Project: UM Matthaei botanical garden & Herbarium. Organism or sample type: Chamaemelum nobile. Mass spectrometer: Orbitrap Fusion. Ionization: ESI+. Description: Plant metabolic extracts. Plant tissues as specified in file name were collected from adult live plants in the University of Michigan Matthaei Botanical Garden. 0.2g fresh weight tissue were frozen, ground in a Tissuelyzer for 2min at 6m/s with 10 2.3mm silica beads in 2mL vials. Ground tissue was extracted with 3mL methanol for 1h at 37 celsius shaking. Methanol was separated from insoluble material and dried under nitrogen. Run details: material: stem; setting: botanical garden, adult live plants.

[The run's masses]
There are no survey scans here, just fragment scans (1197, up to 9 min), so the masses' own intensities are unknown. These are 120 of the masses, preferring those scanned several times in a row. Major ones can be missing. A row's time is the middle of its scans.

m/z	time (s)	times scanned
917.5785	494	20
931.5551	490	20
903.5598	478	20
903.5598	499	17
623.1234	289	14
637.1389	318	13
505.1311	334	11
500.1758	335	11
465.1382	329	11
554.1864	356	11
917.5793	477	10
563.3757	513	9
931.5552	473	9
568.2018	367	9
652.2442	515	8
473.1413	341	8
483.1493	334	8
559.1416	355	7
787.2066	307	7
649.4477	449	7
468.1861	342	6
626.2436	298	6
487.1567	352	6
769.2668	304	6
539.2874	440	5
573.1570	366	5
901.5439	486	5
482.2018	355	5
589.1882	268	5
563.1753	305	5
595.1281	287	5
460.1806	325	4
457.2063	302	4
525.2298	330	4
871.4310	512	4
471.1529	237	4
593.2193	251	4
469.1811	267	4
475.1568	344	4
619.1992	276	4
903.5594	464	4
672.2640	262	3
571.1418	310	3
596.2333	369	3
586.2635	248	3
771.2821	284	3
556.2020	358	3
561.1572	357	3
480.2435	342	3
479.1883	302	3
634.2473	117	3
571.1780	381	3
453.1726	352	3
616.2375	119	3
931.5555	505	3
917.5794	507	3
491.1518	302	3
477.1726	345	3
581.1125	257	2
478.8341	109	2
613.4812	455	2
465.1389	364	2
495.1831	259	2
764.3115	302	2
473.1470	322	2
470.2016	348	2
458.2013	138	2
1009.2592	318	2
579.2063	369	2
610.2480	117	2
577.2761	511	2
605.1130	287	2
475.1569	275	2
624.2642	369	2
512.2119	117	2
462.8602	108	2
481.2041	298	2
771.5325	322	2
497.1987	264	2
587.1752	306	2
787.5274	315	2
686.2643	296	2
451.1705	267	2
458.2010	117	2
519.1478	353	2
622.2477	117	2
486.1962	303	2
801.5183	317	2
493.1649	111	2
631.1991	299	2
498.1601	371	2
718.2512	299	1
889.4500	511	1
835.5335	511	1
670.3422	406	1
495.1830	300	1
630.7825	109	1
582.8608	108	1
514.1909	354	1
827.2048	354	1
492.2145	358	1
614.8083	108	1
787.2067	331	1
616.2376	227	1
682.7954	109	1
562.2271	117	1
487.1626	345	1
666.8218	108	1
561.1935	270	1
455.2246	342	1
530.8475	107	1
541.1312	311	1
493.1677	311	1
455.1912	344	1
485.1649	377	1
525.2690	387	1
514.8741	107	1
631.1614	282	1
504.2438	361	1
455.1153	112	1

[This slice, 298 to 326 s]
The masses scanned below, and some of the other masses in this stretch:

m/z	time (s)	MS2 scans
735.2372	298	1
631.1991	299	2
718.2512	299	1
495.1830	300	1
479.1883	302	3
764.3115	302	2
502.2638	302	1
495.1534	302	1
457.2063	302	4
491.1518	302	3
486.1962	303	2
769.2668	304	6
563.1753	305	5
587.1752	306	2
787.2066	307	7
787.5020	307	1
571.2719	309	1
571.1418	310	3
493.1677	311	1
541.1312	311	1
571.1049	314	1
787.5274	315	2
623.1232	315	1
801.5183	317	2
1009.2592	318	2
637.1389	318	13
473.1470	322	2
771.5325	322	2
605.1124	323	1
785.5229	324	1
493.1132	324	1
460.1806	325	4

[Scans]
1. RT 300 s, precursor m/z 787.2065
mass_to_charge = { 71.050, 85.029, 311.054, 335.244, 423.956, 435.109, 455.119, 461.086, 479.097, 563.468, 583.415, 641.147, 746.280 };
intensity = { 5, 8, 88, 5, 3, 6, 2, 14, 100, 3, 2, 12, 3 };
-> Best ion formula, uncertain: C37H39O19+. A better scan would help confirm this.
Peak assignments:
- 479.097 C25H19O10+
- 461.086 C25H17O9+
- 435.109 C24H19O8+
- 311.054 C17H11O6+
- 85.029 C4H5O2+
- 71.050 C4H7O+
Ranked candidates:
- COc1cc(C=CC(=O)OCC2OC(Oc3c(-c4ccc(O)cc4)oc4cc(OC5OC(CO)C(O)C(O)C5O)cc(O)c4c3=O)C(O)C(O)C2O)ccc1O as [M+H]+, p=19%
- Cyanidin 3-(6''-ferulylglucoside)-5-glucoside, COc1cc(C=CC(=O)OCC2OC(Oc3cc4c(OC5OC(CO)C(O)C(O)C5O)cc(O)cc4[o+]c3-c3ccc(O)c(O)c3)C(O)C(O)C2O)ccc1O as [M]+, p=3%
- something else, p=78%

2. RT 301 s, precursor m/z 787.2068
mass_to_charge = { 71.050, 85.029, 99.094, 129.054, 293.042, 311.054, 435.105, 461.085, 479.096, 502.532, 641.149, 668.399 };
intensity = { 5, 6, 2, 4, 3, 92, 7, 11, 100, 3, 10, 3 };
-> Best ion formula, uncertain: C37H39O19+. A better scan would help confirm this.
Peak assignments:
- 641.149 C31H29O15+
- 479.096 C25H19O10+
- 461.085 C25H17O9+
- 311.054 C17H11O6+
- 129.054 C6H9O3+
- 85.029 C4H5O2+
- 71.050 C4H7O+
Ranked candidates:
- COc1cc(C=CC(=O)OCC2OC(Oc3c(-c4ccc(O)cc4)oc4cc(OC5OC(CO)C(O)C(O)C5O)cc(O)c4c3=O)C(O)C(O)C2O)ccc1O as [M+H]+, p=19%
- Cyanidin 3-(6''-ferulylglucoside)-5-glucoside, COc1cc(C=CC(=O)OCC2OC(Oc3cc4c(OC5OC(CO)C(O)C(O)C5O)cc(O)cc4[o+]c3-c3ccc(O)c(O)c3)C(O)C(O)C2O)ccc1O as [M]+, p=3%
- something else, p=78%

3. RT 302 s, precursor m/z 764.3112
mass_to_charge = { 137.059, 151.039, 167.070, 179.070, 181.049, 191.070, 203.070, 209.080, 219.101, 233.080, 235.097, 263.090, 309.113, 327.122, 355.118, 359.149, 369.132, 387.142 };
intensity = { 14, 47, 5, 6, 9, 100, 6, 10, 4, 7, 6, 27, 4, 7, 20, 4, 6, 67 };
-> [M+NH4]+ of C37H46O16; a weak lead is COc1cc(C2OC(c3cc(OC)c(OC(CO)C(O)c4ccc(OC5OC(CO)C(O)C(O)C5O)c(OC)c4)c(OC)c3)C3COCC23)ccc1O or something close to it. Likely class: Lignan glycosides.
Peak assignments:
- 387.142 C21H23O7+
- 369.132 C21H21O6+
- 359.149 C20H23O6+
- 355.118 C20H19O6+
- 327.122 C19H19O5+
- 309.113 C19H17O4+
- 263.090 C14H15O5+
- 235.097 C13H15O4+
- 233.080 C13H13O4+
- 209.080 C11H13O4+
- 203.070 C12H11O3+
- 191.070 C11H11O3+
- 181.049 C9H9O4+
- 179.070 C10H11O3+
- 167.070 C9H11O3+
- 151.039 C8H7O3+
- 137.059 C8H9O2+

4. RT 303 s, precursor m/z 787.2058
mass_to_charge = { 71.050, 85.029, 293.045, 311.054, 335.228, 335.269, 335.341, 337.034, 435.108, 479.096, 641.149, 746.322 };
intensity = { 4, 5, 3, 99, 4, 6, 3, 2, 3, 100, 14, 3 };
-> Mass differences fit C6H10O4 to 641.149. Fragments with one fitting formula: 85.029 C4H5O2+.

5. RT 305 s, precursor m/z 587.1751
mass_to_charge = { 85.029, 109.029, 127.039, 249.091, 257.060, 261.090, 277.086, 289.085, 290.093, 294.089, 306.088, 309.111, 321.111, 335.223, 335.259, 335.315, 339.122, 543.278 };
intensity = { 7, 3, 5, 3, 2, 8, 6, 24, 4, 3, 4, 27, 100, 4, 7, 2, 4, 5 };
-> Ion formula C29H31O13+; adduct and structure open.
Peak assignments:
- 321.111 C20H17O4+
- 309.111 C19H17O4+
- 289.085 C19H13O3+
- 277.086 C18H13O3+
- 261.090 C18H13O2+
- 127.039 C6H7O3+
- 85.029 C4H5O2+

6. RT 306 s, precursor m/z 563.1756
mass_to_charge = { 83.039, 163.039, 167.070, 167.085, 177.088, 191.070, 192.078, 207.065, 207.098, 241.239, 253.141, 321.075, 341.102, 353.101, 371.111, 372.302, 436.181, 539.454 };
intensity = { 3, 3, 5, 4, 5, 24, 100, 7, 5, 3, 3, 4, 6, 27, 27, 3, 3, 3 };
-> Likely formula C27H30O13 ([M+H]+, ion C27H31O13+).
Peak assignments:
- 371.111 C20H19O7+
- 353.101 C20H17O6+
- 341.102 C19H17O6+
- 321.075 C19H13O5+
- 207.065 C11H11O4+
- 192.078 C11H12O3+•
- 191.070 C11H11O3+
- 167.070 C9H11O3+

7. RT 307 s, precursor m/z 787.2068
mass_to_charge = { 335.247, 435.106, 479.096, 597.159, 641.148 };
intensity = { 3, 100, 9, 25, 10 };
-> Best ion formula, uncertain: C37H39O19+. A better scan would help confirm this.
Peak assignments:
- 641.148 C31H29O15+
- 597.159 C30H29O13+
- 479.096 C25H19O10+
- 435.106 C24H19O8+

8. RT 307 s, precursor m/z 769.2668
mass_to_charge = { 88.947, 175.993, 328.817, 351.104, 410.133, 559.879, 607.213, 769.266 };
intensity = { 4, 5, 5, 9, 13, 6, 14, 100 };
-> Elutes with scan 3, and together they fit one molecule, C37H46O16, as [M+NH4]+ there and [M+Na]+ here. So this ion is probably C37H46NaO16+.
Peak assignments:
- 769.266 precursor
- 607.213 C31H36NaO11+
- 410.133 C21H23NaO7+•
- 351.104 C15H20NaO8+

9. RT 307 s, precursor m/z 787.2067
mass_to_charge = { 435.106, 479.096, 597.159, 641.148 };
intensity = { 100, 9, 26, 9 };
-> Best ion formula, uncertain: C37H39O19+. A better scan would help confirm this.
Peak assignments:
- 641.148 C31H29O15+
- 597.159 C30H29O13+
- 479.096 C25H19O10+
- 435.106 C24H19O8+

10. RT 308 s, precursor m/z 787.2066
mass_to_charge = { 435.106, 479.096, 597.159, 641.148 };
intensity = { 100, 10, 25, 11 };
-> Best ion formula, uncertain: C37H39O19+. A better scan would help confirm this.
Peak assignments:
- 641.148 C31H29O15+
- 597.159 C30H29O13+
- 479.096 C25H19O10+
- 435.106 C24H19O8+

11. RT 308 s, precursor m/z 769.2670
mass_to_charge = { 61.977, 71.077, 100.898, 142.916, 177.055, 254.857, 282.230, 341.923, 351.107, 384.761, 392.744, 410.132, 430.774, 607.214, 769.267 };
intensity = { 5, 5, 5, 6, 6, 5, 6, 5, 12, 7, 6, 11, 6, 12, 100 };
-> Comes out with scan 3, and together they fit one molecule, C37H46O16, as [M+NH4]+ there and [M+Na]+ here. The ion is then C37H46NaO16+.

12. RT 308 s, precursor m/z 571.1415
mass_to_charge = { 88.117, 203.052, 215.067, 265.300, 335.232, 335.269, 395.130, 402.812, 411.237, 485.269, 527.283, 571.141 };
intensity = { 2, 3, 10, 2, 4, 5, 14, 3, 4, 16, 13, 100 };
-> Ion formula C26H28NaO13+; adduct and structure open. A better scan would help confirm this.

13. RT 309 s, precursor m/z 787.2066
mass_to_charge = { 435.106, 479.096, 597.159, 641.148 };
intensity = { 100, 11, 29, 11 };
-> Best ion formula, uncertain: C37H39O19+. A better scan would help confirm this.
Peak assignments:
- 641.148 C31H29O15+
- 597.159 C30H29O13+
- 479.096 C25H19O10+
- 435.106 C24H19O8+

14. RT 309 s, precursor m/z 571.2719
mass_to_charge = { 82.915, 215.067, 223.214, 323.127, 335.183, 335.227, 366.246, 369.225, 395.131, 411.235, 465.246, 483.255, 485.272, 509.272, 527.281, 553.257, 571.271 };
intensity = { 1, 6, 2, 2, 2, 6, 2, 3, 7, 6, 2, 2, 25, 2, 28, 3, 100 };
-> Likely formula C26H44O12 ([M+Na]+, ion C26H44NaO12+).
Peak assignments:
- 571.271 precursor
- 527.281 C25H44NaO10+ loss of CO2
- 509.272 C25H42NaO9+ loss of CH2O3
- 485.272 C23H42NaO9+ loss of C3H2O3
- 483.255 C23H40NaO9+ loss of C3H4O3
- 465.246 C23H38NaO8+
- 411.235 C20H36NaO7+
- 395.131 C17H24NaO9+
- 369.225 C18H34NaO6+
- 335.183 C17H28NaO5+
- 215.067 C11H12NaO3+

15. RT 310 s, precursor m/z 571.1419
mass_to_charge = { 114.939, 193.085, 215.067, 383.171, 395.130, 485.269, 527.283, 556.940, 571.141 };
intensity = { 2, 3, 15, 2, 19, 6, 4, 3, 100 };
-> Ion formula C26H28NaO13+; adduct and structure open. A better scan would help confirm this.

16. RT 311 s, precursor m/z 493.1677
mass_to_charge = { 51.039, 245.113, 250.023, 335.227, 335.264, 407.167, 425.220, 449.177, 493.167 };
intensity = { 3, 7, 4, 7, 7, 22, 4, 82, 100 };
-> Likely formula C22H30O11 ([M+Na]+, ion C22H30NaO11+).
Peak assignments:
- 493.167 precursor
- 449.177 C21H30NaO9+ loss of CO2
- 407.167 C19H28NaO8+ loss of C3H2O3

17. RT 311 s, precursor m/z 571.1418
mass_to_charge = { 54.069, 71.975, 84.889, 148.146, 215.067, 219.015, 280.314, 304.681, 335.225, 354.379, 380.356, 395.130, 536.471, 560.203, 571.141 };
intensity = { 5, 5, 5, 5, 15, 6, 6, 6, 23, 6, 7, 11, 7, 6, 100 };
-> Ion formula C26H28NaO13+; adduct and structure open. A better scan would help confirm this.

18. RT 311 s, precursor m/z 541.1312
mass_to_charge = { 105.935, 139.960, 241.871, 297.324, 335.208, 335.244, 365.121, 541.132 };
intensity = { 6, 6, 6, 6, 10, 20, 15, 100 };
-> Best ion formula, uncertain: C25H26NaO12+.

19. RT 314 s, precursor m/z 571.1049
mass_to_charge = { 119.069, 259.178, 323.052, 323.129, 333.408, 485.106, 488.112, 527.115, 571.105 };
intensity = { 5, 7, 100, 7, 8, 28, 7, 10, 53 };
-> Likely formula C25H24O14 ([M+Na]+, ion C25H24NaO14+).
Peak assignments:
- 571.105 precursor
- 527.115 C24H24NaO12+ loss of CO2
- 485.106 C22H22NaO11+ loss of C3H2O3
- 323.129 C20H19O4+
- 323.052 C16H12NaO6+

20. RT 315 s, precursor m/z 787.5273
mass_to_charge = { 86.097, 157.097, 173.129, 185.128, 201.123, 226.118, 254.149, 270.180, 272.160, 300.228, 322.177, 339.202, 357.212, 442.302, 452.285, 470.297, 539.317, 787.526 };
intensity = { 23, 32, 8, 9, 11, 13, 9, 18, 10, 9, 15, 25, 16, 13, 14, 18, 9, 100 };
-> Likely formula C37H70N8O10 ([M+H]+, ion C37H71N8O10+).
Peak assignments:
- 787.526 precursor
- 300.228 C15H30N3O3+
- 254.149 C12H20N3O3+
- 226.118 C10H16N3O3+
- 201.123 C9H17N2O3+
- 185.128 C9H17N2O2+
- 173.129 C8H17N2O2+
- 157.097 C7H13N2O2+
- 86.097 C5H12N+

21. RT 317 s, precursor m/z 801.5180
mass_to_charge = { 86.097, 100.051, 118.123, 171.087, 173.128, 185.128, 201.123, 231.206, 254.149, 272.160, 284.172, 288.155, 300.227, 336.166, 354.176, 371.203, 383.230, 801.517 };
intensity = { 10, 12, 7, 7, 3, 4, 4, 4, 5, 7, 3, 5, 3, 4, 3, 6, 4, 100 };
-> Fragments with one fitting formula: 171.087 C6H11N4O2+, 118.123 C6H16NO+, 86.097 C5H12N+.

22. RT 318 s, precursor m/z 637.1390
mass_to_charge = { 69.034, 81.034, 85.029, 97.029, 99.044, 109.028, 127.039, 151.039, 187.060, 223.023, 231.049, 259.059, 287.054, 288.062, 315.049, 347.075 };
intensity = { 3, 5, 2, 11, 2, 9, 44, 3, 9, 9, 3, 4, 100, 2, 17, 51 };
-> Best ion formula, uncertain: C28H29O17+.
Peak assignments:
- 347.075 C17H15O8+
- 315.049 C16H11O7+
- 287.054 C15H11O6+
- 223.023 C10H7O6+
- 187.060 C8H11O5+
- 127.039 C6H7O3+
- 109.028 C6H5O2+
- 97.029 C5H5O2+
- 81.034 C5H5O+

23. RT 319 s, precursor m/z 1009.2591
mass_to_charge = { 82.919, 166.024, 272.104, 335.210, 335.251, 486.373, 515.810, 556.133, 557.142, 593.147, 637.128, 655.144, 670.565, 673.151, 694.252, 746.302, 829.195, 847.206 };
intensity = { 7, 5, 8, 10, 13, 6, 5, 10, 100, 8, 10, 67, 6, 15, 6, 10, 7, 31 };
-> Best ion formula, uncertain: C48H49O24+. This ion alone may not settle the call.
Peak assignments:
- 847.206 C42H39O19+
- 829.195 C42H37O18+
- 655.144 C35H27O13+
- 637.128 C24H29O20+
- 593.147 C34H25O10+
- 557.142 C31H25O10+

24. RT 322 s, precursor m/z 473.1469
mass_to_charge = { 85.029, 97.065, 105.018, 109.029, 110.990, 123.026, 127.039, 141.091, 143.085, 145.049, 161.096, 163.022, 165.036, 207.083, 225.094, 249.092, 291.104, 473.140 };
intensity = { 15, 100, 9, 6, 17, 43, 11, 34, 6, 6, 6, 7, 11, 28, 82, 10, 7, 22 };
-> Formula candidates: C21H29O10S+, score 0.79. The first would be C21H28O10S as [M+H]+. Under C21H29O10S+: fragment formulas: 291.104 C16H19O3S+, 249.092 C17H13O2+, 225.094 C12H17O2S+, 207.083 C12H15OS+, 165.036 C9H9OS+, 163.022 C9H7OS+, 161.096 C11H13O+, 145.049 C6H9O4+, 141.091 C8H13O2+, 127.039 C6H7O3+, 123.026 C7H7S+, 110.990 C5H3OS+, 109.029 C6H5O2+, 105.018 C3H5O4+, 97.065 C6H9O+, 85.029 C4H5O2+.

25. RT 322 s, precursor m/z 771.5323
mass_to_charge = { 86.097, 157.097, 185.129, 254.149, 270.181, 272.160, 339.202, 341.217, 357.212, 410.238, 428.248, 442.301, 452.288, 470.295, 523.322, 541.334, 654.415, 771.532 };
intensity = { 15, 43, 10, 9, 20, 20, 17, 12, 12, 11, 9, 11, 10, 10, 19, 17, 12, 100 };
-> Fragments with one fitting formula: 86.097 C5H12N+.

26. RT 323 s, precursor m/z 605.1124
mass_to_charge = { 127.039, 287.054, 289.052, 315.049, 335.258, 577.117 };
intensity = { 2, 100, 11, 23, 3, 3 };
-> No confident match or formula.

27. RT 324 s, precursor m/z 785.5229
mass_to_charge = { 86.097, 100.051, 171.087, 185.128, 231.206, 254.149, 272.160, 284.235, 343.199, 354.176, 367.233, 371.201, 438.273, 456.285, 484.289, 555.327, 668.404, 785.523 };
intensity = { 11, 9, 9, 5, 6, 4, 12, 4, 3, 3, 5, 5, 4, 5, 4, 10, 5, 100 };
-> Fragments with one fitting formula: 171.087 C6H11N4O2+, 86.097 C5H12N+.

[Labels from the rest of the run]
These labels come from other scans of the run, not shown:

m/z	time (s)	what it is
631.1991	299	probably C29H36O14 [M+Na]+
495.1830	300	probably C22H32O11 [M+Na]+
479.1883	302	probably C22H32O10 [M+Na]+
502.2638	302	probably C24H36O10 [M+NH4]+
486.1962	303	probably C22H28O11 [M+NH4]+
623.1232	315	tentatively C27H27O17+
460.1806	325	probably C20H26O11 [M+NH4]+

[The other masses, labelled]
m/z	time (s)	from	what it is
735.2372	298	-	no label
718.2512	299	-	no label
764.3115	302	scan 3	tentatively COc1cc(C2OC(c3cc(OC)c(OC(CO)C(O)c4ccc(OC5OC(CO)C(O)C(O)C5O)c(OC)c4)c(OC)c3)C3COCC23)ccc1O or an isomer, C37H46O16 [M+NH4]+
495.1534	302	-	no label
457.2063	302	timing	probably [M+H]+ of the molecule that gives 479.1883 (C22H32O10)
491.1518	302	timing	probably [M+Na]+ of the molecule that gives 486.1962 (C22H28O11)
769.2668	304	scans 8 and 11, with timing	probably [M+Na]+ of the molecule that gives 764.3115 (C37H46O16)
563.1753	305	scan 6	probably C27H30O13 [M+H]+
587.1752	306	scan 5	C29H31O13+
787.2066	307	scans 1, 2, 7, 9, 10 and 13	tentatively C37H39O19+
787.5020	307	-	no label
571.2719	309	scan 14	probably C26H44O12 [M+Na]+
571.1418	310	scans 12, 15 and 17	probably C26H28NaO13+
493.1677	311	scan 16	probably C22H30O11 [M+Na]+
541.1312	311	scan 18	tentatively C25H26NaO12+
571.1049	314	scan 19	probably C25H24O14 [M+Na]+
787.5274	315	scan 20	probably C37H70N8O10 [M+H]+
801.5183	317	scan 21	no label
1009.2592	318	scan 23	tentatively C48H49O24+
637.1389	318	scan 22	tentatively C28H29O17+
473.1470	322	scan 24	no label
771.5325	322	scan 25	no label
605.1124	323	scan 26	no label
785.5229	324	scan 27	no label
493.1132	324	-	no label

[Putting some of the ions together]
- At 302 s, 2 masses probably come from one molecule, C22H32O10: 479.1883 [M+Na]+ and 457.2063 [M+H]+.
- At 302 s, 2 masses probably come from one molecule, tentatively COc1cc(C2OC(c3cc(OC)c(OC(CO)C(O)c4ccc(OC5OC(CO)C(O)C(O)C5O)c(OC)c4)c(OC)c3)C3COCC23)ccc1O or an isomer (C37H46O16): 764.3115 [M+NH4]+ and 769.2668 [M+Na]+.
- At 303 s, 2 masses probably come from one molecule, C22H28O11: 486.1962 [M+NH4]+ and 491.1518 [M+Na]+.